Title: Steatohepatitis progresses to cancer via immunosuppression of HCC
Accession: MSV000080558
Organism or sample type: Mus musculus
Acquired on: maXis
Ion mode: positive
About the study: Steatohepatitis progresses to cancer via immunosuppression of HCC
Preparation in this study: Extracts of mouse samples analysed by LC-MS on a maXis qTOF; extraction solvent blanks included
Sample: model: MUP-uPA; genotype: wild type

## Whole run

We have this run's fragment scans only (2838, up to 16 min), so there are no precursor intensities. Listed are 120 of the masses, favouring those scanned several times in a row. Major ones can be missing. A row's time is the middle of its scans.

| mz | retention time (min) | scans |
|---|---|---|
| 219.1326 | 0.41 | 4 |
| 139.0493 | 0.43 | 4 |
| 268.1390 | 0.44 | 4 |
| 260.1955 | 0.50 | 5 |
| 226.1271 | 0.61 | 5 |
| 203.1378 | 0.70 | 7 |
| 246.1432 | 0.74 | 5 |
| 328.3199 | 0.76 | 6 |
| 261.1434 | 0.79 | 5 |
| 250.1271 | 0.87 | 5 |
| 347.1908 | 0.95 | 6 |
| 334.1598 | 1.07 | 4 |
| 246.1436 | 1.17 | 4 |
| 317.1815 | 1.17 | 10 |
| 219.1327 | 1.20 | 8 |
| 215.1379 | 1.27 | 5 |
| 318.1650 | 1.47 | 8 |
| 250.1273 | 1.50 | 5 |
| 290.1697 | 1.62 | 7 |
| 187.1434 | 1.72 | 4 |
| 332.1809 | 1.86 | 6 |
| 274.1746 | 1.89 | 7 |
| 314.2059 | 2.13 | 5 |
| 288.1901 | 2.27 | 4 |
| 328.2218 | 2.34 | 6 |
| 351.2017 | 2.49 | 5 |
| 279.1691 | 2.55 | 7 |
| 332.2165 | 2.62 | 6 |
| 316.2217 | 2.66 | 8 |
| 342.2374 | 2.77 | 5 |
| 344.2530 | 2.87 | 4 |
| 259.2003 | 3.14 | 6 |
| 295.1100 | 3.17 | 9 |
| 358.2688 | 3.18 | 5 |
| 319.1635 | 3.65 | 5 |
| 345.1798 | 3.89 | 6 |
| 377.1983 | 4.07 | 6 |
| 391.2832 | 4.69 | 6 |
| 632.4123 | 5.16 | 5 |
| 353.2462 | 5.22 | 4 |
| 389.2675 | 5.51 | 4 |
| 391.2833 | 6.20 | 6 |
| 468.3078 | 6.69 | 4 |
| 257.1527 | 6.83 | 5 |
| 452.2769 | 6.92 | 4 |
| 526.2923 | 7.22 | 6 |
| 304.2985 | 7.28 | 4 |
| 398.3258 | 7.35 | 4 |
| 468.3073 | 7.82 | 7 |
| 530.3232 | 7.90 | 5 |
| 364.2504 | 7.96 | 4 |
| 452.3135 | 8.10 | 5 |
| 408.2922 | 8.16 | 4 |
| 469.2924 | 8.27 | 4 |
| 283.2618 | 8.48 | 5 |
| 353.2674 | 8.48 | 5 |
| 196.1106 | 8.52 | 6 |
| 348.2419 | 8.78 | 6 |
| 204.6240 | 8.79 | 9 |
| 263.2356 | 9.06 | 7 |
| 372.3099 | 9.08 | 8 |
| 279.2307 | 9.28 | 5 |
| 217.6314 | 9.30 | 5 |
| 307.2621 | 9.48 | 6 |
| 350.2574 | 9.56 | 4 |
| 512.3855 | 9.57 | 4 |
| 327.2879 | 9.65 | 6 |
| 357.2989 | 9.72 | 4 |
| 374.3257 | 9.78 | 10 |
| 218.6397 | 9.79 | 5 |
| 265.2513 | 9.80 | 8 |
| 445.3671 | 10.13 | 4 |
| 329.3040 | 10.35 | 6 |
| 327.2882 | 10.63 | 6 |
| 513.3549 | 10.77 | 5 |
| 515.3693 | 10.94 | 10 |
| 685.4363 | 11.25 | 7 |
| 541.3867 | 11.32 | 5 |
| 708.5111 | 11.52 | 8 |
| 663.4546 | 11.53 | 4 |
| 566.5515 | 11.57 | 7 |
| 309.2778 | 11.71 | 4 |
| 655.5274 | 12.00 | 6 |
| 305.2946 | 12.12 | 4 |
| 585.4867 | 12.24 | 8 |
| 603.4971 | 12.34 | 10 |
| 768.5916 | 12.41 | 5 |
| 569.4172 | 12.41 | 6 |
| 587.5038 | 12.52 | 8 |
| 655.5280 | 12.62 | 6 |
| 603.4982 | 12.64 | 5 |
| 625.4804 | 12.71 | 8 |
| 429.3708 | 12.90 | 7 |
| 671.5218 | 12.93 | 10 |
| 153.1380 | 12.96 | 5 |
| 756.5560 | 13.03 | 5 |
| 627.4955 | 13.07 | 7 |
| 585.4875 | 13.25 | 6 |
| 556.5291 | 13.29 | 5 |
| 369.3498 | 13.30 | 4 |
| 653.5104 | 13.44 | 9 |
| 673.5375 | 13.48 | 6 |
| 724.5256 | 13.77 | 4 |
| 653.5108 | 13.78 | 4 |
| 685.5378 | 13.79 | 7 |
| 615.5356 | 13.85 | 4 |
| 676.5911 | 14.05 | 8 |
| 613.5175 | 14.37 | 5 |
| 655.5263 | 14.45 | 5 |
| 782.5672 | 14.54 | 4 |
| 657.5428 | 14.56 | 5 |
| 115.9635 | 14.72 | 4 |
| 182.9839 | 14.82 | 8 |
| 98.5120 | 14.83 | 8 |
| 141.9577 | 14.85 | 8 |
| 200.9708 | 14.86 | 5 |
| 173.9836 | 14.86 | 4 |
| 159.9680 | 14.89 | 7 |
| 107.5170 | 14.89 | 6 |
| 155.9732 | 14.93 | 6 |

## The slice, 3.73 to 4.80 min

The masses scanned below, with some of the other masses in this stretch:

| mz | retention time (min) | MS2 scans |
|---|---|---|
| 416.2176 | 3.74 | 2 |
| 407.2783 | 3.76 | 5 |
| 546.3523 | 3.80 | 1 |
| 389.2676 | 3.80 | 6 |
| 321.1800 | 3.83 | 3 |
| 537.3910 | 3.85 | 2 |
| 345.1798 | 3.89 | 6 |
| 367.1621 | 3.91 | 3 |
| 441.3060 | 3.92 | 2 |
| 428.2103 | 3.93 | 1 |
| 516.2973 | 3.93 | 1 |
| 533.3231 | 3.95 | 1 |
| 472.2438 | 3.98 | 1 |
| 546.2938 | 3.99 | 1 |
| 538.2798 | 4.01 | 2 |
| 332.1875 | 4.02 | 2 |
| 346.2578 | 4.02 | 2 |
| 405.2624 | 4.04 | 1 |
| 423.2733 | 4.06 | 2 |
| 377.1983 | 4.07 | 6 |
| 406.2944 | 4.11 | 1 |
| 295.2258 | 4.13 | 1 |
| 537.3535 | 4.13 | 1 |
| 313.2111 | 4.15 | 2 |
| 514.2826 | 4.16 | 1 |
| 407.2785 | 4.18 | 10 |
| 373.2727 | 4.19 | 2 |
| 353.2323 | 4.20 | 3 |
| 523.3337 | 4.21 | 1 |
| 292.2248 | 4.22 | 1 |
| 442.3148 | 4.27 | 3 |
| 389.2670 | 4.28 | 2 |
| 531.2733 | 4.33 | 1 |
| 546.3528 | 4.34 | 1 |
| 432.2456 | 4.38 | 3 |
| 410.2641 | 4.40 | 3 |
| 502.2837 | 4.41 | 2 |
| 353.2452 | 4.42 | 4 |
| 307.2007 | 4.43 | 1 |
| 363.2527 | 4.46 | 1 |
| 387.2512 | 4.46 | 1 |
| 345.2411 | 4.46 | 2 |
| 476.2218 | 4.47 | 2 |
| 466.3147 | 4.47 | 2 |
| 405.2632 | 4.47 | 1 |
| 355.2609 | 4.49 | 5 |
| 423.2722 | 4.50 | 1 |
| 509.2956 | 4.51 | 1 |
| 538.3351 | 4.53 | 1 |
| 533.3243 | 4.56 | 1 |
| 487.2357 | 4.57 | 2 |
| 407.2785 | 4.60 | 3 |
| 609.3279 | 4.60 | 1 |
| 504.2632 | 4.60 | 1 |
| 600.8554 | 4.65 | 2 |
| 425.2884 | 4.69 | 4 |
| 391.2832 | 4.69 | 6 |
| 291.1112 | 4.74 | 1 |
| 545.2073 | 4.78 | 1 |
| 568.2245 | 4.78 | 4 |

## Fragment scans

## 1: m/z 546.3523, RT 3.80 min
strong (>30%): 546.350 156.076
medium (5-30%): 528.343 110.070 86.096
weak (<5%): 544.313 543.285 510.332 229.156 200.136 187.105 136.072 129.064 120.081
C30H48N3O6+; most likely C30H47N3O6 as [M+H]+. No structure assigned. (p = 0.91).
Peaks: m/z 86.096 C5H12N+; m/z 110.070 C5H8N3+; m/z 120.081 C8H10N+; m/z 136.072 C3H10N3O3+; m/z 156.076 C6H10N3O2+; m/z 187.105 C8H15N2O3+; m/z 510.332 C30H44N3O4+; m/z 528.343 C30H46N3O5+; m/z 546.350 C30H48N3O6+ (precursor)

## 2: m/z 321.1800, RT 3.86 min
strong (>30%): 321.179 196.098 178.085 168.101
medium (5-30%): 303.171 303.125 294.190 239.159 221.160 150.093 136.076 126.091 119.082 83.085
Best ion formula, uncertain: C17H25N2O4+.

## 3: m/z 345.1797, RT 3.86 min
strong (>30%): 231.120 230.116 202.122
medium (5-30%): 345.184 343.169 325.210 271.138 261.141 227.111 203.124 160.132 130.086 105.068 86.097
C19H25N2O4+; most likely C19H24N2O4 as [M+H]+. No structure assigned. (p = 0.84).
Peaks: m/z 86.097 C5H12N+; m/z 130.086 C6H12NO2+; m/z 160.132 C8H18NO2+; m/z 202.122 C13H16NO+; m/z 230.116 C14H16NO2+; m/z 345.184 C19H25N2O4+ (precursor)

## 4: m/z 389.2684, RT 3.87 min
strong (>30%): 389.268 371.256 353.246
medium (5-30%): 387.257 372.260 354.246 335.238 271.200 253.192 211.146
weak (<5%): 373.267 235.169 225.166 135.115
C24H37O4+; most likely C24H36O4 as [M+H]+. No structure assigned. (p = 0.90).
Peaks: m/z 135.115 C10H15+; m/z 211.146 C16H19+; m/z 235.169 C15H23O2+; m/z 253.192 C19H25+; m/z 335.238 C24H31O+; m/z 353.246 C24H33O2+; m/z 371.256 C24H35O3+; m/z 389.268 C24H37O4+ (precursor)
Possible structures (probability): 3,12-Diketocholanic acid, CC(CCC(=O)O)C1CCC2C3CCC4CC(=O)CCC4(C)C3CC(=O)C12C as [M+H]+ (34%); 3beta-Hydroxy-11-oxo-5beta-chol-8-en-24-oic Acid, CC(CCC(=O)O)C1CCC2C3=C(C(=O)CC21C)C1(C)CCC(O)CC1CC3 as [M+H]+ (4%); 3beta,7alpha,12alpha-Trihydroxychol-5-en-24-oic Acid, CC(CCC(=O)O)C1CCC2C3C(O)C=C4CC(O)CCC4(C)C3CC(O)C12C as [M+H-H2O]+ (3%); something else (59%)

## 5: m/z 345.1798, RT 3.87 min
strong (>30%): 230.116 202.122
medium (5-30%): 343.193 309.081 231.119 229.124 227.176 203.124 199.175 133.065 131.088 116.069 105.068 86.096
C19H25N2O4+; most likely C19H24N2O4 as [M+H]+. No structure assigned. (p = 0.90).
Peaks: m/z 86.096 C5H12N+; m/z 116.069 C5H10NO2+; m/z 133.065 C9H9O+; m/z 202.122 C13H16NO+; m/z 230.116 C14H16NO2+

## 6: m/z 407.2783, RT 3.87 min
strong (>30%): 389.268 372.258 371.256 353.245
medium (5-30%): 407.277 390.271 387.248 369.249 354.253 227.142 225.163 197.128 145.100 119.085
C24H39O5+; most likely C24H38O5 as [M+H]+. No structure assigned. (p = 0.73). Class: Steroids and steroid derivatives.
Peaks: m/z 119.085 C9H11+; m/z 145.100 C11H13+; m/z 353.245 C24H33O2+; m/z 371.256 C24H35O3+; m/z 389.268 C24H37O4+; m/z 407.277 C24H39O5+ (precursor)
Possible structures for C24H38O5 [M+H]+ (probability): 3-Dehydrocholic acid, CC(CCC(=O)O)C1CCC2C3C(O)CC4CC(=O)CCC4(C)C3CC(O)C12C (23%); something else (77%)

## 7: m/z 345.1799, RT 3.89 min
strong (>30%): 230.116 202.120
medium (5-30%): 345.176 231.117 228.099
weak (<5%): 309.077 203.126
C19H25N2O4+; most likely C19H24N2O4 as [M+H]+. No structure assigned. (p = 0.72).
Peaks: m/z 202.120 C13H16NO+; m/z 228.099 C14H14NO2+; m/z 230.116 C14H16NO2+; m/z 345.176 C19H25N2O4+ (precursor)
Possible structures for C19H24N2O4 [M+H]+ (probability): CC(C)C(NC(=O)C=Cc1ccccc1)C(=O)N1CCCC1C(=O)O (16%); O=C(O)C1CCCN1C(=O)C1CCCN1C(=O)CCc1ccccc1 (in silico) (7%); something else (77%)

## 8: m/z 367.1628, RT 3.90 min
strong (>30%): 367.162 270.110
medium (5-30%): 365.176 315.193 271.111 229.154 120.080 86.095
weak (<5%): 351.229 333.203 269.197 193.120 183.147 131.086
Appears at about the same time as scan 3, and the two masses fit one molecule, C19H24N2O4, as [M+H]+ there and [M+Na]+ here. The ion is then C19H24N2NaO4+.
Peaks: m/z 86.095 C5H12N+; m/z 120.080 C8H10N+; m/z 131.086 C10H11+; m/z 367.162 C19H24N2NaO4+ (precursor)

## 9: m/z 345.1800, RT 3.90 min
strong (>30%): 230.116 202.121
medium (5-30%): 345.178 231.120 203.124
C19H25N2O4+; most likely C19H24N2O4 as [M+H]+. No structure assigned. (p = 0.74).
Peaks: m/z 202.121 C13H16NO+; m/z 230.116 C14H16NO2+; m/z 345.178 C19H25N2O4+ (precursor)
Possible structures for C19H24N2O4 [M+H]+ (probability): CC(C)C(NC(=O)C=Cc1ccccc1)C(=O)N1CCCC1C(=O)O (16%); O=C(O)C1CCCN1C(=O)C1CCCN1C(=O)CCc1ccccc1 (in silico) (7%); something else (77%)

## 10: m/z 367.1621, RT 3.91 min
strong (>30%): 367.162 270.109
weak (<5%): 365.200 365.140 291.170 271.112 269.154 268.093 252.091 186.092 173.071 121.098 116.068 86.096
Elutes with scan 3, and together they fit one molecule, C19H24N2O4, as [M+H]+ there and [M+Na]+ here. So this ion is probably C19H24N2NaO4+.
Peaks: m/z 86.096 C5H12N+; m/z 173.071 C10H9N2O+; m/z 268.093 C14H15NNaO3+; m/z 269.154 C18H21O2+; m/z 270.109 C14H17NNaO3+; m/z 367.162 C19H24N2NaO4+ (precursor)

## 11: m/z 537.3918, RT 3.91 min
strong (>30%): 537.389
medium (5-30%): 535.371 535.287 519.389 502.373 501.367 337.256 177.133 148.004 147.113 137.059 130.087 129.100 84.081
Best ion formula, uncertain: C30H53N2O6+. (p = 0.56). Class: Steroids and steroid derivatives.
Peaks: m/z 84.081 C5H10N+; m/z 129.100 C6H13N2O+; m/z 130.087 C6H12NO2+; m/z 137.059 C8H9O2+; m/z 147.113 C6H15N2O2+; m/z 337.256 C17H37O6+; m/z 501.367 C30H49N2O4+; m/z 537.389 C30H53N2O6+ (precursor)

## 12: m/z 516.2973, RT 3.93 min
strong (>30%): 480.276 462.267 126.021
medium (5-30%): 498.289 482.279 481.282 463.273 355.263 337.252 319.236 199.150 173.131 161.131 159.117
Formula C26H45NO7S, ion [M+H]+. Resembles taurohyocholic acid (CC(CCC(=O)NCCS(=O)(=O)O)C1CCC2C3C(O)C(O)C4CC(O)CCC4(C)C3CCC12C) but not peak for peak; possibly an isomer. The isomer Taurocholic acid (CC(CCC(=O)NCCS(=O)(=O)O)C1CCC2C3C(O)CC4CC(O)CCC4(C)C3CC(O)C12C) fits about as well.
Peaks: m/z 126.021 C2H8NO3S+; m/z 159.117 C12H15+; m/z 161.131 C12H17+; m/z 173.131 C13H17+; m/z 199.150 C12H23S+; m/z 462.267 C26H40NO4S+; m/z 480.276 C26H42NO5S+

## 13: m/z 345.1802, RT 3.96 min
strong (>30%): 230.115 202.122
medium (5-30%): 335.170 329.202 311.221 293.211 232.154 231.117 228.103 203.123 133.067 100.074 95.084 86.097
Best ion formula, uncertain: C19H25N2O4+.

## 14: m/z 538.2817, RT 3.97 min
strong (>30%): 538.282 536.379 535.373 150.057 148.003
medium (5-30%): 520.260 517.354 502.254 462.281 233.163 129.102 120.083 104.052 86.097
Comes out with scan 12, and the two masses fit one molecule, C26H45NO7S, as [M+H]+ there and [M+Na]+ here. So this ion is probably C26H45NNaO7S+.
Peaks: m/z 86.097 C5H12N+; m/z 104.052 C4H10NS+; m/z 120.083 C5H14NS+; m/z 150.057 C5H12NO2S+; m/z 538.282 C26H45NNaO7S+ (precursor)

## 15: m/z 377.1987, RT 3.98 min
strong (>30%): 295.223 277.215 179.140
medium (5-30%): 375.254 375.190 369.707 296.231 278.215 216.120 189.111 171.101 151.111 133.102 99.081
Small ions: 133.102 C10H13+.

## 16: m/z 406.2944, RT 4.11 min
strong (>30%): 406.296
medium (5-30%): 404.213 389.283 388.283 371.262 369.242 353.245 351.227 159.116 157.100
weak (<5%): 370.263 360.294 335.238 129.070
Ion formula C24H40NO4+; adduct and structure open. (p = 0.91).
Peaks: m/z 129.070 C10H9+; m/z 157.100 C12H13+; m/z 159.116 C12H15+; m/z 335.238 C24H31O+; m/z 353.245 C24H33O2+; m/z 388.283 C24H38NO3+; m/z 406.296 C24H40NO4+ (precursor)
Possible structures (probability): CC(CCC(=O)O)C1CCC2C3C(O)CC4CC(N)CCC4(C)C3CC(=O)C12C as [M+H]+ (9%); CC(CCC(=O)O)C1(N)CCC2C3C(=O)CC4CC(O)CCC4(C)C3CCC21C as [M+H]+ (6%); 3,12-Diketocholanic acid, CC(CCC(=O)O)C1CCC2C3CCC4CC(=O)CCC4(C)C3CC(=O)C12C as [M+NH4]+ (5%); something else (80%)

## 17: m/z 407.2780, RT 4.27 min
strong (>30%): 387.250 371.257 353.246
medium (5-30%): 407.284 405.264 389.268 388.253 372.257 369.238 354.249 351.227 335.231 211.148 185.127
[M+H]+ of C24H38O5; a weak lead is 3-Dehydrocholic acid, CC(CCC(=O)O)C1CCC2C3C(O)CC4CC(=O)CCC4(C)C3CC(O)C12C or something close to it. (p = 0.51).
Peaks: m/z 211.148 C16H19+; m/z 353.246 C24H33O2+; m/z 371.257 C24H35O3+; m/z 389.268 C24H37O4+
Possible structures for C24H38O5 [M+H]+ (probability): 3-Dehydrocholic acid, CC(CCC(=O)O)C1CCC2C3C(O)CC4CC(=O)CCC4(C)C3CC(O)C12C (24%); something else (76%)

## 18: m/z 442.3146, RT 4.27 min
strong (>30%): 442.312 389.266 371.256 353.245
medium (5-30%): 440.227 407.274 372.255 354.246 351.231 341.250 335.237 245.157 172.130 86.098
Ion formula C24H44NO6+; adduct and structure open. (p = 0.99).
Peaks: m/z 353.245 C24H33O2+; m/z 371.256 C24H35O3+; m/z 372.255 C23H34NO3+; m/z 389.266 C24H37O4+; m/z 407.274 C24H39O5+; m/z 442.312 C24H44NO6+ (precursor)
Possible structures for C24H40O6 [M+NH4]+ (probability): CC(CCC(=O)O)C1CCC2C3C(O)C(O)C4CC(O)CCC4(C)C3CC(O)C12C (26%); CC(CCC(=O)O)C1CCC2C3C(O)CC4CCC(O)C(O)C4(C)C3CC(O)C12C (16%); CC(CCC(=O)O)C1CCC2C3C(O)CC4(O)CC(O)CCC4(C)C3CC(O)C12C (10%); CC(CCC(=O)O)C1CCC2C3C(O)CC4C(O)CC(O)CC4(C)C3CC(O)C12C (7%); CC(CCC(=O)O)C1CCC2C3C(O)C(O)C4CCC(O)CC4(C)C3CC(O)C12C (6%); something else (35%)

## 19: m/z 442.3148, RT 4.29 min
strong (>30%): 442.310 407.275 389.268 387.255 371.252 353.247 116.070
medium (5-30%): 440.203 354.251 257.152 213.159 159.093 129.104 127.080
Ion formula C24H44NO6+; adduct and structure open. This scan alone may not settle the call.

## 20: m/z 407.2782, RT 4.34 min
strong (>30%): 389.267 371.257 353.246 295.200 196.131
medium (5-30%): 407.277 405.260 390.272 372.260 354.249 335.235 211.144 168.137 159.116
Tentatively 3-alpha-7-beta-12-keto, CC(CCC(=O)O)C1CCC2C3C(O)CC4CC(O)CCC4(C)C3CC(=O)C12C (C24H38O5, [M+H]+). (p = 0.54).
Peaks: m/z 159.116 C12H15+; m/z 335.235 C24H31O+; m/z 353.246 C24H33O2+; m/z 371.257 C24H35O3+; m/z 389.267 C24H37O4+; m/z 407.277 C24H39O5+ (precursor)
Possible structures for C24H38O5 [M+H]+ (probability): 3-alpha-7-beta-12-keto, CC(CCC(=O)O)C1CCC2C3C(O)CC4CC(O)CCC4(C)C3CC(=O)C12C (54%); 3alpha,12beta-Dihydroxy-11-oxo-5beta-cholan-24-oic Acid, CC(CCC(=O)O)C1CCC2C3CCC4CC(O)CCC4(C)C3C(=O)C(O)C12C (5%); CC(CCC(=O)O)C1CC(=O)C2C3CCC4CC(O)CCC4(C)C3CC(O)C12C (4%); something else (37%)

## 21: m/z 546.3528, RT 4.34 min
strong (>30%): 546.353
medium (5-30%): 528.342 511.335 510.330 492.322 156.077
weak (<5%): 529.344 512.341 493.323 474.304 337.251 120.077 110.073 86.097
Level 3: C30H47N3O6 | [M+H]+ | His-CA or isomer | CC(CCC(=O)NC(Cc1c[nH]cn1)C(=O)O)C1CCC2C3C(O)CC4CC(O)CCC4(C)C3CC(O)C12C Ambiguous: His-bMCA (CC(CCC(=O)NC(Cc1c[nH]cn1)C(=O)O)C1CCC2C3C(O)C(O)C4CC(O)CCC4(C)C3CCC12C) fits too.
Peaks: m/z 156.077 C6H10N3O2+; m/z 337.251 C24H33O+; m/z 492.322 C30H42N3O3+; m/z 510.330 C30H44N3O4+; m/z 528.342 C30H46N3O5+; m/z 546.353 C30H48N3O6+ (precursor)

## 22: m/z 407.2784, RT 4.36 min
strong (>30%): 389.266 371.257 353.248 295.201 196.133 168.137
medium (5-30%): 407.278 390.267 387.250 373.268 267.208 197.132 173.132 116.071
Ion formula C24H39O5+; adduct and structure open. Some main peaks are unassigned, so the spectrum may be mixed.

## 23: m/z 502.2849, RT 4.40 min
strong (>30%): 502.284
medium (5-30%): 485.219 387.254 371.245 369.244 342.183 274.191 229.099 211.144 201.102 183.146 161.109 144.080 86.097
Best ion formula, uncertain: C26H40N5O3S+. This scan alone may not settle the call. (p = 0.70).
Peaks: m/z 86.097 C5H12N+; m/z 144.080 C10H10N+; m/z 161.109 C7H17N2S+; m/z 201.102 C12H13N2O+; m/z 211.144 C11H19N2O2+; m/z 274.191 C16H24N3O+; m/z 502.284 C26H40N5O3S+ (precursor)

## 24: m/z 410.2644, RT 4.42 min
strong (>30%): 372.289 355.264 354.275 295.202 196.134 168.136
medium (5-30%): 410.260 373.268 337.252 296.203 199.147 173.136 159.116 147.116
C21H36N3O5+; most likely C21H35N3O5 as [M+H]+. No structure assigned. (p = 0.92). Class: Carboxylic acids and derivatives. This scan alone may not settle the call.
Peaks: m/z 147.116 C11H15+; m/z 159.116 C12H15+; m/z 168.136 C10H18NO+; m/z 196.134 C11H18NO2+; m/z 199.147 C15H19+; m/z 295.202 C16H27N2O3+; m/z 354.275 C19H36N3O3+; m/z 410.260 C21H36N3O5+ (precursor)

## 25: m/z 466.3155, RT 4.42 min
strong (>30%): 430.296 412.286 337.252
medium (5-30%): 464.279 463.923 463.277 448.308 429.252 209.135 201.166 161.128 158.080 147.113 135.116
[M+H]+ of C26H43NO6; a weak lead is glycocholic acid, CC(CCC(=O)NCC(=O)O)C1CCC2C3C(O)CC4CC(O)CCC4(C)C3CC(O)C12C or something close to it. (p = 0.56).
Peaks: m/z 135.116 C10H15+; m/z 158.080 C7H12NO3+; m/z 337.252 C24H33O+; m/z 412.286 C26H38NO3+; m/z 430.296 C26H40NO4+; m/z 448.308 C26H42NO5+

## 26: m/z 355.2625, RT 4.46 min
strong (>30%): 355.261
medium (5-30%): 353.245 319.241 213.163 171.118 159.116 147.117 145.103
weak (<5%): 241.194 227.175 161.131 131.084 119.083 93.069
Best ion formula, uncertain: C24H35O2+. (p = 0.84).
Peaks: m/z 93.069 C7H9+; m/z 131.084 C10H11+; m/z 147.117 C11H15+; m/z 159.116 C12H15+; m/z 161.131 C12H17+; m/z 171.118 C13H15+; m/z 213.163 C16H21+; m/z 241.194 C18H25+; m/z 319.241 C24H31+; m/z 355.261 C24H35O2+ (precursor)

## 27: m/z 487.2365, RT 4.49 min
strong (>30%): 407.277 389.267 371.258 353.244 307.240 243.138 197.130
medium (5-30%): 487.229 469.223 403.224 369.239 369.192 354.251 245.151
Best ion formula, uncertain: C24H39O8S+. (p = 0.60).
Peaks: m/z 197.130 C15H17+; m/z 243.138 C16H19O2+; m/z 245.151 C16H21O2+; m/z 307.240 C23H31+; m/z 371.258 C21H39O3S+; m/z 389.267 C24H37O4+; m/z 407.277 C24H39O5+; m/z 469.223 C24H37O7S+; m/z 487.229 C24H39O8S+ (precursor)

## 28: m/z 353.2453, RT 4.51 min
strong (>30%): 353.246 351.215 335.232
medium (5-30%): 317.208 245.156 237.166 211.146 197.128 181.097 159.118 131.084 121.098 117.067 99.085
Best ion formula, uncertain: C24H33O2+. This scan alone may not settle the call. Some main peaks are unassigned, so the spectrum may be mixed.

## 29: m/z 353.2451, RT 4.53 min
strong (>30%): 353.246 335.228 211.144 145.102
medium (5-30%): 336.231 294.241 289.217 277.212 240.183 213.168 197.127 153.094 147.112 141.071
Best ion formula, uncertain: C24H33O2+. This scan alone may not settle the call. Some main peaks are unassigned, so the spectrum may be mixed.

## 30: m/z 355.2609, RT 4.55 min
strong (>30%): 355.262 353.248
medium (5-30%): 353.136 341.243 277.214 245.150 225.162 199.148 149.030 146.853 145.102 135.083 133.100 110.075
Ion formula C24H35O2+; adduct and structure open. This scan alone may not settle the call.

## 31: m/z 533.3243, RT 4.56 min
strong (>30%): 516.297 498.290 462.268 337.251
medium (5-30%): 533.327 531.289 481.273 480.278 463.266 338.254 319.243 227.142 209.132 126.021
Formula C26H45NO7S, ion [M+NH4]+. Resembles Taurocholic acid (CC(CCC(=O)NCCS(=O)(=O)O)C1CCC2C3C(O)CC4CC(O)CCC4(C)C3CC(O)C12C) but not peak for peak; possibly an isomer.
Peaks: m/z 126.021 C2H8NO3S+; m/z 227.142 C16H19O+; m/z 462.268 C26H40NO4S+; m/z 463.266 C23H43O7S+; m/z 480.278 C26H42NO5S+; m/z 498.290 C26H44NO6S+; m/z 516.297 C26H46NO7S+; m/z 533.327 C26H49N2O7S+ (precursor)

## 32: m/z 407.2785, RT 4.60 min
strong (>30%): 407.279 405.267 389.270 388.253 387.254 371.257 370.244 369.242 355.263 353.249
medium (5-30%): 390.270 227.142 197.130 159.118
C24H39O5+; most likely C24H38O5 as [M+H]+. No structure assigned.

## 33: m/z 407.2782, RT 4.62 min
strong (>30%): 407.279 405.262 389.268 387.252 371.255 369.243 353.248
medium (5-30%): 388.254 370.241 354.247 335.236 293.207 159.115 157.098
C24H39O5+; most likely C24H38O5 as [M+H]+. No structure assigned.

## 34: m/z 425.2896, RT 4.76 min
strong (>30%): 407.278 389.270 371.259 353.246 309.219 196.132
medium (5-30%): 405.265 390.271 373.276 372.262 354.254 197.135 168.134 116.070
Best ion formula, uncertain: C24H41O6+. (p = 0.55).
Peaks: m/z 309.219 C22H29O+; m/z 353.246 C24H33O2+; m/z 371.259 C24H35O3+; m/z 389.270 C24H37O4+; m/z 407.278 C24H39O5+

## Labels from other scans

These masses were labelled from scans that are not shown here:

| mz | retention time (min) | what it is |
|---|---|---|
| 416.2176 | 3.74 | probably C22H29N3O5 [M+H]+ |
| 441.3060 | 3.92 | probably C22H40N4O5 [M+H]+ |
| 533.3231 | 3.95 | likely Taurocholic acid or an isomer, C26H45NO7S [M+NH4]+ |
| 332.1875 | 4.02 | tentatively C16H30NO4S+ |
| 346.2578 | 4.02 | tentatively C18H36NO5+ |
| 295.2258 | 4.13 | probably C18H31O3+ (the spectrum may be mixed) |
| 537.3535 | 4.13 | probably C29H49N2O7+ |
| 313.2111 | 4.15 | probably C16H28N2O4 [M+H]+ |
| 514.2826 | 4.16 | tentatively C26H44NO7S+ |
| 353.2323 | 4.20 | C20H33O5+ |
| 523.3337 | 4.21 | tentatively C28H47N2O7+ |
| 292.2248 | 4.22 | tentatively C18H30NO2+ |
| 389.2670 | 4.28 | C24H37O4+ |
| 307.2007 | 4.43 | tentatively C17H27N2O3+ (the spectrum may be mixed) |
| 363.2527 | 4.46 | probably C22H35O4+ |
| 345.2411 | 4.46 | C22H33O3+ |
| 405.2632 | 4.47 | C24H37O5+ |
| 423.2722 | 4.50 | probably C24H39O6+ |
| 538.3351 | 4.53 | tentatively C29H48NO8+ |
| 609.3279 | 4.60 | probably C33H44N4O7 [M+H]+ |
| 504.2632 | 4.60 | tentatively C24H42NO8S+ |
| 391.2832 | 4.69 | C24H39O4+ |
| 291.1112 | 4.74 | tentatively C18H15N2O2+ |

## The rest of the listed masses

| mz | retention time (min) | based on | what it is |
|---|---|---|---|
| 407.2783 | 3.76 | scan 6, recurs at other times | probably C24H38O5 [M+H]+ (perhaps background, or a peak's tail) |
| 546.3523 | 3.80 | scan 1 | probably C30H47N3O6 [M+H]+ |
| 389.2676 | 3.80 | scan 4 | probably C24H36O4 [M+H]+ |
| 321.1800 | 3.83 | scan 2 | tentatively C17H25N2O4+ |
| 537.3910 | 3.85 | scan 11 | tentatively C30H53N2O6+ |
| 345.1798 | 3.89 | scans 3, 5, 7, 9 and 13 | probably C19H24N2O4 [M+H]+ |
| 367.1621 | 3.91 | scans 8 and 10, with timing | probably [M+Na]+ of the molecule that gives 345.1798 (C19H24N2O4) |
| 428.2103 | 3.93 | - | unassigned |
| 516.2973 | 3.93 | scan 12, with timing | tentatively taurohyocholic acid or an isomer, C26H45NO7S [M+H]+, though it may just be [M+H]+ of the molecule that gives 533.3231 (likely Taurocholic acid or an isomer) |
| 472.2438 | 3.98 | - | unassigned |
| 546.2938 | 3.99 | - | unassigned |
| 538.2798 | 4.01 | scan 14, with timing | probably [M+Na]+ of the molecule that gives 533.3231 (likely Taurocholic acid or an isomer) |
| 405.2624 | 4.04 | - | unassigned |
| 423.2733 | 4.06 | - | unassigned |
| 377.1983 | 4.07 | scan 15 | unassigned |
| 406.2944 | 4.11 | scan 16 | C24H40NO4+ |
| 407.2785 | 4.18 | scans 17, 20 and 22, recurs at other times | tentatively 3-Dehydrocholic acid or an isomer, C24H38O5 [M+H]+ (perhaps background, or a peak's tail) |
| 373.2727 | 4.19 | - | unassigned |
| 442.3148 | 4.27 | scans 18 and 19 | C24H44NO6+ |
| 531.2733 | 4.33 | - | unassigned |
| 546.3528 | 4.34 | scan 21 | tentatively His-CA or an isomer, C30H47N3O6 [M+H]+ |
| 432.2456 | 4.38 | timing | probably [M+Na]+ of the molecule that gives 410.2641 (C21H35N3O5) |
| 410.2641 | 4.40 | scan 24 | probably C21H35N3O5 [M+H]+ |
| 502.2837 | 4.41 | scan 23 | tentatively C26H40N5O3S+ |
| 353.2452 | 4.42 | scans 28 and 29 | tentatively C24H33O2+ (the spectrum may be mixed) |
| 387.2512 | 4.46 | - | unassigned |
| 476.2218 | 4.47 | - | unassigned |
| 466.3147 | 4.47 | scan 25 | tentatively glycocholic acid or an isomer, C26H43NO6 [M+H]+ |
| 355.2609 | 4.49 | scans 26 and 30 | tentatively C24H35O2+ |
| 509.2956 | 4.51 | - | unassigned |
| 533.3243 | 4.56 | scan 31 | tentatively Taurocholic acid or an isomer, C26H45NO7S [M+NH4]+ |
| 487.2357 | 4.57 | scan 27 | tentatively C24H39O8S+ |
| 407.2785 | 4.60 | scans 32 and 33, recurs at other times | probably C24H38O5 [M+H]+ (perhaps background, or a peak's tail) |
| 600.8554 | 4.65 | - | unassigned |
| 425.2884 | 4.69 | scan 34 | tentatively C24H41O6+ |
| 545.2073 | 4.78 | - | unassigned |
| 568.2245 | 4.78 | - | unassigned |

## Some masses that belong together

- At 3.89 min, 2 masses probably come from one molecule, C19H24N2O4: 345.1798 [M+H]+ and 367.1621 [M+Na]+.
- At 3.95 min, 2 masses probably come from one molecule, likely Taurocholic acid or an isomer (C26H45NO7S): 533.3231 [M+NH4]+ and 538.2798 [M+Na]+.
- At 4.40 min, 2 masses probably come from one molecule, C21H35N3O5: 410.2641 [M+H]+ and 432.2456 [M+Na]+.